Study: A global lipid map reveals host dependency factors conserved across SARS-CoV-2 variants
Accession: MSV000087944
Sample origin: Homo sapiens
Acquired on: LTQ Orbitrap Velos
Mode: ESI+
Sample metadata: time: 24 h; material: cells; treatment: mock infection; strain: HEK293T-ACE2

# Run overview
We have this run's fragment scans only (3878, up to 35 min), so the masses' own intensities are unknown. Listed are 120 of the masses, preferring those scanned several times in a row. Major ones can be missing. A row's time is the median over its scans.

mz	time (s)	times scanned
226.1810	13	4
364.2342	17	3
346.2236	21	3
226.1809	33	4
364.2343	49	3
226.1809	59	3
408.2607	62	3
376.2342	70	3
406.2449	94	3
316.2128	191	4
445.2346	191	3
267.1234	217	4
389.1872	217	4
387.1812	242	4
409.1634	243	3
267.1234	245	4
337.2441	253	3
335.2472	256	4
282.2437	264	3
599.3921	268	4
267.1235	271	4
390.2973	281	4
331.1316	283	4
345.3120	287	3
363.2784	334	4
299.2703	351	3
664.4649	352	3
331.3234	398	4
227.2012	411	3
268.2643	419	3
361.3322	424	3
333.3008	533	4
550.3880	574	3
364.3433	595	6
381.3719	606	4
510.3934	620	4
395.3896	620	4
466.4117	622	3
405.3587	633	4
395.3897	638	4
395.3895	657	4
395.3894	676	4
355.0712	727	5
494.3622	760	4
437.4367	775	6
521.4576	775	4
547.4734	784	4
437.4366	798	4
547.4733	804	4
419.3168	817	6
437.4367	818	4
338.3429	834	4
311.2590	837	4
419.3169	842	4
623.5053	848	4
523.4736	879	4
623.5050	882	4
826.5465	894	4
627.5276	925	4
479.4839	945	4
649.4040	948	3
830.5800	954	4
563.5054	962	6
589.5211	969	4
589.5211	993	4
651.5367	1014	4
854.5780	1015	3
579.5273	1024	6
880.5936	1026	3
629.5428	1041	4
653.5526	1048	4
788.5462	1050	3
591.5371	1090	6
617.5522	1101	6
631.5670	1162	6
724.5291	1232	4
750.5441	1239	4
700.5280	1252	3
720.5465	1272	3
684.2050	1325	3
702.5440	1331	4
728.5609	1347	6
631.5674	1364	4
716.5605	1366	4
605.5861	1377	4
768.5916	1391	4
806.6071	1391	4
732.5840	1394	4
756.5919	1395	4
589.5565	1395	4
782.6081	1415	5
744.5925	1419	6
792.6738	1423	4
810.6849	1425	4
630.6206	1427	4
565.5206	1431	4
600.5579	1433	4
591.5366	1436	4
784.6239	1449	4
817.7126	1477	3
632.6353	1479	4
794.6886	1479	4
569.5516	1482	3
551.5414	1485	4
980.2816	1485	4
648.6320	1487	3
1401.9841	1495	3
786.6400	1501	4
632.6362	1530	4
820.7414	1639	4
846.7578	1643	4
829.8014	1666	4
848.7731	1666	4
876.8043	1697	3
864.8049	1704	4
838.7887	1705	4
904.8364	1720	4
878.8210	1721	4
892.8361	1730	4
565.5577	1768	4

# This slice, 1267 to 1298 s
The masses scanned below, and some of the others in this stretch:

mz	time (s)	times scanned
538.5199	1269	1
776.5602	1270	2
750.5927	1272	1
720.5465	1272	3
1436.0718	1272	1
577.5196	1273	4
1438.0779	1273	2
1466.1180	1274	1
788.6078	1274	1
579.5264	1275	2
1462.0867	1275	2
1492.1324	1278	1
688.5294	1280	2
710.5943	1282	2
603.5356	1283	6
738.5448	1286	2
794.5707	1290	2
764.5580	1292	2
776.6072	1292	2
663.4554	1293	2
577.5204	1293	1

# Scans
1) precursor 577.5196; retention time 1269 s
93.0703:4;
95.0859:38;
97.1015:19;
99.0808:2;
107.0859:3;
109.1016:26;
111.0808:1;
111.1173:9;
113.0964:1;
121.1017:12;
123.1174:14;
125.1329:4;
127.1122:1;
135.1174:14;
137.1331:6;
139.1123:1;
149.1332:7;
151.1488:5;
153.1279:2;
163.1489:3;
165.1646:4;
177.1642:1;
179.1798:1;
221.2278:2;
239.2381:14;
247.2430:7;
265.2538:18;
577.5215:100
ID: Composition C37H69O4+; not identified further. (p = 1.00). Class: Glycerolipids.
Fragment ions: 577.5215 = precursor | 265.2538 = C18H33O+ | 247.2430 = C18H31+ | 239.2381 = C16H31O+ | 221.2278 = C16H29+ | 165.1646 = C12H21+ | 163.1489 = C12H19+ | 153.1279 = C10H17O+ | 151.1488 = C11H19+ | 149.1332 = C11H17+ | 137.1331 = C10H17+ | 135.1174 = C10H15+ | 125.1329 = C9H17+ | 123.1174 = C9H15+ | 121.1017 = C9H13+ | 111.1173 = C8H15+ | 109.1016 = C8H13+ | 107.0859 = C8H11+ | 99.0808 = C6H11O+ | 97.1015 = C7H13+ | 95.0859 = C7H11+ | 93.0703 = C7H9+

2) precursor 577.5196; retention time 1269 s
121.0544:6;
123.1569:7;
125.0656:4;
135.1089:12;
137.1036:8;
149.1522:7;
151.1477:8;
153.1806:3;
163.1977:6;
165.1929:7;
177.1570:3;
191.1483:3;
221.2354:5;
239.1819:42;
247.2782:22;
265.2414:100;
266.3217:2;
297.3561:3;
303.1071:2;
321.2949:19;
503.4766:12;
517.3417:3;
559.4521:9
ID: Ion formula probably C37H69O4+. This scan alone may not settle the call. Some main peaks are unassigned, so the spectrum may be mixed.

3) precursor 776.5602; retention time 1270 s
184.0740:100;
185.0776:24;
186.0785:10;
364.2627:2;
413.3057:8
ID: Composition C45H79NO7P+; not identified further. (p = 0.95). Class: Glycerophospholipids.
Fragment ions: 184.0740 = C5H15NO4P+

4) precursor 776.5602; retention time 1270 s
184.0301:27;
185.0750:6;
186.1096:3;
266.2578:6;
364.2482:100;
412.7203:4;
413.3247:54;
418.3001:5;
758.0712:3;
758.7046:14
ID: Composition C45H79NO7P+; not identified further. (p = 0.93). Class: Glycerophospholipids. This scan alone may not settle the call.
Fragment ions: 364.2482 = C21H34NO4+ | 184.0301 = C8H9O3P+•

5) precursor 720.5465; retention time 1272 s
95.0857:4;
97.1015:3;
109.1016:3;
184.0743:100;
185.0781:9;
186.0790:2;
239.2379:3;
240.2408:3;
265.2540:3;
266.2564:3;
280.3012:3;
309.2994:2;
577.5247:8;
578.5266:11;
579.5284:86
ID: Ion formula probably C39H77NO8P+. What was isolated is the M+2 isotope of that ion. (p = 0.62)

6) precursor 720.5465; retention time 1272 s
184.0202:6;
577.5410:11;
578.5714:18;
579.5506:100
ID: Ion formula probably C39H77NO8P+. What was isolated is the M+2 isotope of that ion. (p = 0.72)

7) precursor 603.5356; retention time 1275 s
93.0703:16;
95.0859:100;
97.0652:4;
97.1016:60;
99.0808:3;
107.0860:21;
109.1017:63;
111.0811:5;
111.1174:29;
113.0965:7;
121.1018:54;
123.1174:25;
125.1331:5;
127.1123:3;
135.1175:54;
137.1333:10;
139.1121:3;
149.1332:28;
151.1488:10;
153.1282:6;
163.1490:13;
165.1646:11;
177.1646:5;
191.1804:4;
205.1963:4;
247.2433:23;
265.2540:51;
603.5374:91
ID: Composition C39H71O4+; not identified further. (p = 1.00).
Fragment ions: 603.5374 = precursor | 265.2540 = C18H33O+ | 247.2433 = C18H31+ | 191.1804 = C14H23+ | 177.1646 = C13H21+ | 165.1646 = C12H21+ | 163.1490 = C12H19+ | 153.1282 = C10H17O+ | 151.1488 = C11H19+ | 149.1332 = C11H17+ | 137.1333 = C10H17+ | 135.1175 = C10H15+ | 125.1331 = C9H17+ | 123.1174 = C9H15+ | 121.1018 = C9H13+ | 113.0965 = C7H13O+ | 111.1174 = C8H15+ | 111.0811 = C7H11O+ | 109.1017 = C8H13+ | 107.0860 = C8H11+ | 97.1016 = C7H13+ | 97.0652 = C6H9O+ | 95.0859 = C7H11+ | 93.0703 = C7H9+

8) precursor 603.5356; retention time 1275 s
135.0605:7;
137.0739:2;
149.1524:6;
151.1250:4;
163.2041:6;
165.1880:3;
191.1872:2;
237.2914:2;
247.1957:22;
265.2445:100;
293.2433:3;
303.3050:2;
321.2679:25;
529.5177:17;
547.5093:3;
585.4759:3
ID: Ion formula probably C39H71O4+. This scan alone may not settle the call. Some main peaks are unassigned, so the spectrum may be mixed.

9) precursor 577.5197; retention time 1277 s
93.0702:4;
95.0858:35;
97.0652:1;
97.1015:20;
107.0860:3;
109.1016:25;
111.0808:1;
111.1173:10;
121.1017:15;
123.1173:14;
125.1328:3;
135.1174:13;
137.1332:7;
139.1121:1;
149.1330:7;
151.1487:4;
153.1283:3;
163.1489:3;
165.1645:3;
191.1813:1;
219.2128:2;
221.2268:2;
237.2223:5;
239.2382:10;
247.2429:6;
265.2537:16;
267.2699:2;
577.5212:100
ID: Composition C37H69O4+; not identified further. (p = 1.00). Class: Glycerolipids.
Fragment ions: 577.5212 = precursor | 267.2699 = C18H35O+ | 265.2537 = C18H33O+ | 247.2429 = C18H31+ | 239.2382 = C16H31O+ | 237.2223 = C16H29O+ | 221.2268 = C16H29+ | 165.1645 = C12H21+ | 163.1489 = C12H19+ | 153.1283 = C10H17O+ | 151.1487 = C11H19+ | 149.1330 = C11H17+ | 139.1121 = C9H15O+ | 137.1332 = C10H17+ | 135.1174 = C10H15+ | 125.1328 = C9H17+ | 123.1173 = C9H15+ | 121.1017 = C9H13+ | 111.1173 = C8H15+ | 109.1016 = C8H13+ | 107.0860 = C8H11+ | 97.1015 = C7H13+ | 95.0858 = C7H11+ | 93.0702 = C7H9+

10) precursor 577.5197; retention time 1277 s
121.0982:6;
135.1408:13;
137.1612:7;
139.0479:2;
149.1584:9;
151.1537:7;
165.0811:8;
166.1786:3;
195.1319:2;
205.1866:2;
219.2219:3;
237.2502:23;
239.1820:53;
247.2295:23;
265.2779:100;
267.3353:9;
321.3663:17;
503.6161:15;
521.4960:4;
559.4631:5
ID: Ion formula probably C37H69O4+. This scan alone may not settle the call. Some main peaks are unassigned, so the spectrum may be mixed.

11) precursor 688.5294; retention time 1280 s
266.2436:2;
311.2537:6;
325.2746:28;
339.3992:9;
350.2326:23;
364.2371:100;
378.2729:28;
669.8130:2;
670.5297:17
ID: Composition C38H75NO7P+; not identified further. This scan alone may not settle the call.

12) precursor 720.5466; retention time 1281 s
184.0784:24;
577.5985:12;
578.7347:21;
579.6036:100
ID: Ion formula probably C39H77NO8P+. What was isolated is the M+2 isotope of that ion.

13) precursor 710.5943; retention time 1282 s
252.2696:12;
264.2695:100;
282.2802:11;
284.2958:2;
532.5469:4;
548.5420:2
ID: Likely formula C42H81NO8 ([M+H-H2O]+, ion C42H80NO7+). (p = 0.99).
Fragment ions: 282.2802 = C18H36NO+ | 264.2695 = C18H34N+ | 252.2696 = C17H34N+

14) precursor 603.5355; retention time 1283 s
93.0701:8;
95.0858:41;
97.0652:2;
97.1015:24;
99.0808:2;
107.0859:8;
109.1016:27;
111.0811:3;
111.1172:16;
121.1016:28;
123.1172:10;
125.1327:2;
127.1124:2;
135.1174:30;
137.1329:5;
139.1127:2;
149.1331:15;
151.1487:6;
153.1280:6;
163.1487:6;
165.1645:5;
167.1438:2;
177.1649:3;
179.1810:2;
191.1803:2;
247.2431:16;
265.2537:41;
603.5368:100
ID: Likely formula C39H72O5 ([M+H-H2O]+, ion C39H71O4+). (p = 0.96).
Fragment ions: 603.5368 = precursor | 265.2537 = C18H33O+ | 247.2431 = C18H31+ | 191.1803 = C14H23+ | 177.1649 = C13H21+ | 167.1438 = C11H19O+ | 165.1645 = C12H21+ | 163.1487 = C12H19+ | 153.1280 = C10H17O+ | 151.1487 = C11H19+ | 149.1331 = C11H17+ | 139.1127 = C9H15O+ | 137.1329 = C10H17+ | 135.1174 = C10H15+ | 127.1124 = C8H15O+ | 125.1327 = C9H17+ | 123.1172 = C9H15+ | 121.1016 = C9H13+ | 111.1172 = C8H15+ | 111.0811 = C7H11O+ | 109.1016 = C8H13+ | 107.0859 = C8H11+ | 99.0808 = C6H11O+ | 97.1015 = C7H13+ | 95.0858 = C7H11+ | 93.0701 = C7H9+

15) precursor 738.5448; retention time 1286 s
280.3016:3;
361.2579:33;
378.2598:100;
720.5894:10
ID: Ion formula probably C42H77NO7P+. This scan alone may not settle the call.

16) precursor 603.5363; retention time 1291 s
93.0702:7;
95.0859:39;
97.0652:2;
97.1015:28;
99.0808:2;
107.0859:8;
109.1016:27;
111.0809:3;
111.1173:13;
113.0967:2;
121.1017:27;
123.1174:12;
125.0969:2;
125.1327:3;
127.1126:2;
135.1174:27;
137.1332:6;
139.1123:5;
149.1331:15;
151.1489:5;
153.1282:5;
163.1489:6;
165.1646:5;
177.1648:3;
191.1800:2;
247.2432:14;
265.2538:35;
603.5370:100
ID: Composition C39H71O4+; not identified further. (p = 1.00).
Fragment ions: 603.5370 = precursor | 265.2538 = C18H33O+ | 247.2432 = C18H31+ | 191.1800 = C14H23+ | 177.1648 = C13H21+ | 165.1646 = C12H21+ | 163.1489 = C12H19+ | 153.1282 = C10H17O+ | 151.1489 = C11H19+ | 149.1331 = C11H17+ | 139.1123 = C9H15O+ | 137.1332 = C10H17+ | 135.1174 = C10H15+ | 127.1126 = C8H15O+ | 125.1327 = C9H17+ | 125.0969 = C8H13O+ | 123.1174 = C9H15+ | 121.1017 = C9H13+ | 113.0967 = C7H13O+ | 111.1173 = C8H15+ | 111.0809 = C7H11O+ | 109.1016 = C8H13+ | 107.0859 = C8H11+ | 99.0808 = C6H11O+ | 97.1015 = C7H13+ | 97.0652 = C6H9O+ | 95.0859 = C7H11+ | 93.0702 = C7H9+

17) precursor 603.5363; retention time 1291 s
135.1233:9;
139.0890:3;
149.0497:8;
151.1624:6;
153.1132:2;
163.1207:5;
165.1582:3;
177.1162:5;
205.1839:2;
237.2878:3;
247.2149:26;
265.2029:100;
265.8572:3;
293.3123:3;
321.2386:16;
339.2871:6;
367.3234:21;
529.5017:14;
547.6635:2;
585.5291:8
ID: Ion formula probably C39H71O4+. Some main peaks are unassigned, so the spectrum may be mixed.

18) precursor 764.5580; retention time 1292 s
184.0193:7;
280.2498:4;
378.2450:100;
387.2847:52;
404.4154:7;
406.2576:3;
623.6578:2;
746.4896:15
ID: Composition C44H79NO7P+; not identified further. This scan alone may not settle the call. (p = 0.97).
Fragment ions: 378.2450 = C25H32NO2+

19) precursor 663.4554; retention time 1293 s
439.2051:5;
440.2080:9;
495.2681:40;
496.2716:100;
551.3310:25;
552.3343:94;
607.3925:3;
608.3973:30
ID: Likely Tris(2,4-di-tert-butylphenyl)phosphate, CC(C)(C)c1ccc(OP(=O)(Oc2ccc(C(C)(C)C)cc2C(C)(C)C)Oc2ccc(C(C)(C)C)cc2C(C)(C)C)c(C(C)(C)C)c1 (C42H63O4P, [M+H]+).

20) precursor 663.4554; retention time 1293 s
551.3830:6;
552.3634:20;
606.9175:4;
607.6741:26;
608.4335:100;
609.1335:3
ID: Composition C42H64O4P+; not identified further. This scan alone may not settle the call.

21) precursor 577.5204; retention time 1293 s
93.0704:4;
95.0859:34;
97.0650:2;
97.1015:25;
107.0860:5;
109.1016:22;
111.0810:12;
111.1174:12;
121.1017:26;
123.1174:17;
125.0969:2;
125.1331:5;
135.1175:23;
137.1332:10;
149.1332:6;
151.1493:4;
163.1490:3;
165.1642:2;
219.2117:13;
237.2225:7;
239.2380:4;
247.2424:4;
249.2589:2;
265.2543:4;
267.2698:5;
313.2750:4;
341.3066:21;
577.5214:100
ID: Composition C37H69O4+; not identified further. (p = 1.00).
Fragment ions: 577.5214 = precursor | 341.3066 = C21H41O3+ | 313.2750 = C19H37O3+ | 267.2698 = C18H35O+ | 265.2543 = C18H33O+ | 249.2589 = C18H33+ | 247.2424 = C18H31+ | 239.2380 = C16H31O+ | 237.2225 = C16H29O+ | 219.2117 = C16H27+ | 165.1642 = C12H21+ | 163.1490 = C12H19+ | 151.1493 = C11H19+ | 149.1332 = C11H17+ | 137.1332 = C10H17+ | 135.1175 = C10H15+ | 125.1331 = C9H17+ | 125.0969 = C8H13O+ | 123.1174 = C9H15+ | 121.1017 = C9H13+ | 111.1174 = C8H15+ | 111.0810 = C7H11O+ | 109.1016 = C8H13+ | 107.0860 = C8H11+ | 97.1015 = C7H13+ | 97.0650 = C6H9O+ | 95.0859 = C7H11+ | 93.0704 = C7H9+

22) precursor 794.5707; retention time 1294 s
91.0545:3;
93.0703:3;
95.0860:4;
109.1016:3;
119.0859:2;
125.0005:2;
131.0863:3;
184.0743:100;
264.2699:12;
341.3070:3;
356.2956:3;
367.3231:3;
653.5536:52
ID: Composition C45H81NO8P+; not identified further. (p = 0.99). Class: Glycerophospholipids.
Fragment ions: 653.5536 = C43H73O4+ | 264.2699 = C18H34N+ | 184.0743 = C5H15NO4P+ | 95.0860 = C7H11+

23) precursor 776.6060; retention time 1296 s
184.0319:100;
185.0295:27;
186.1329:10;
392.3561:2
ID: A weak lead: HexCer 40:4;O3, C46H83NO9, [M+H-H2O]+. (p = 0.63).
Fragment ions: 185.0295 = C4H9O8+

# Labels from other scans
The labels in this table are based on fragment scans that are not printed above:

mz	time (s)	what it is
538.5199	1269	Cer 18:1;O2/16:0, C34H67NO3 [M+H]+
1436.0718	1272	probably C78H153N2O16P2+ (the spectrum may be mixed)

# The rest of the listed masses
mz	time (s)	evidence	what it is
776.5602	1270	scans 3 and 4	C45H79NO7P+
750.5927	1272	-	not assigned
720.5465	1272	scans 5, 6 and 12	perhaps an isotope peak of C39H77NO8P+
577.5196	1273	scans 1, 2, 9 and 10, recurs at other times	C37H69O4+ (perhaps background, or a peak's tail)
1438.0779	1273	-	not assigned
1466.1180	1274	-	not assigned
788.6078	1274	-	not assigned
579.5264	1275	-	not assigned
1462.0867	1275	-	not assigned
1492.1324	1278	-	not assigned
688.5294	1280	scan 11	probably C38H75NO7P+
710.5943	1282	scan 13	probably C42H81NO8 [M+H-H2O]+
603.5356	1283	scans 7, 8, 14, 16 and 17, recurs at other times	probably C39H72O5 [M+H-H2O]+ (perhaps background, or a peak's tail)
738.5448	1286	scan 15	tentatively C42H77NO7P+
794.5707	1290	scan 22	C45H81NO8P+
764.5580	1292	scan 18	probably C44H79NO7P+
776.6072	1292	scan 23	tentatively HexCer 40:4;O3, C46H83NO9 [M+H-H2O]+
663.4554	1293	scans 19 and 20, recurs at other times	likely Tris(2,4-di-tert-butylphenyl)phosphate, C42H63O4P [M+H]+, usually a lab contaminant (perhaps background, or a peak's tail)
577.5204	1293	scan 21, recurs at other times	C37H69O4+ (perhaps background, or a peak's tail)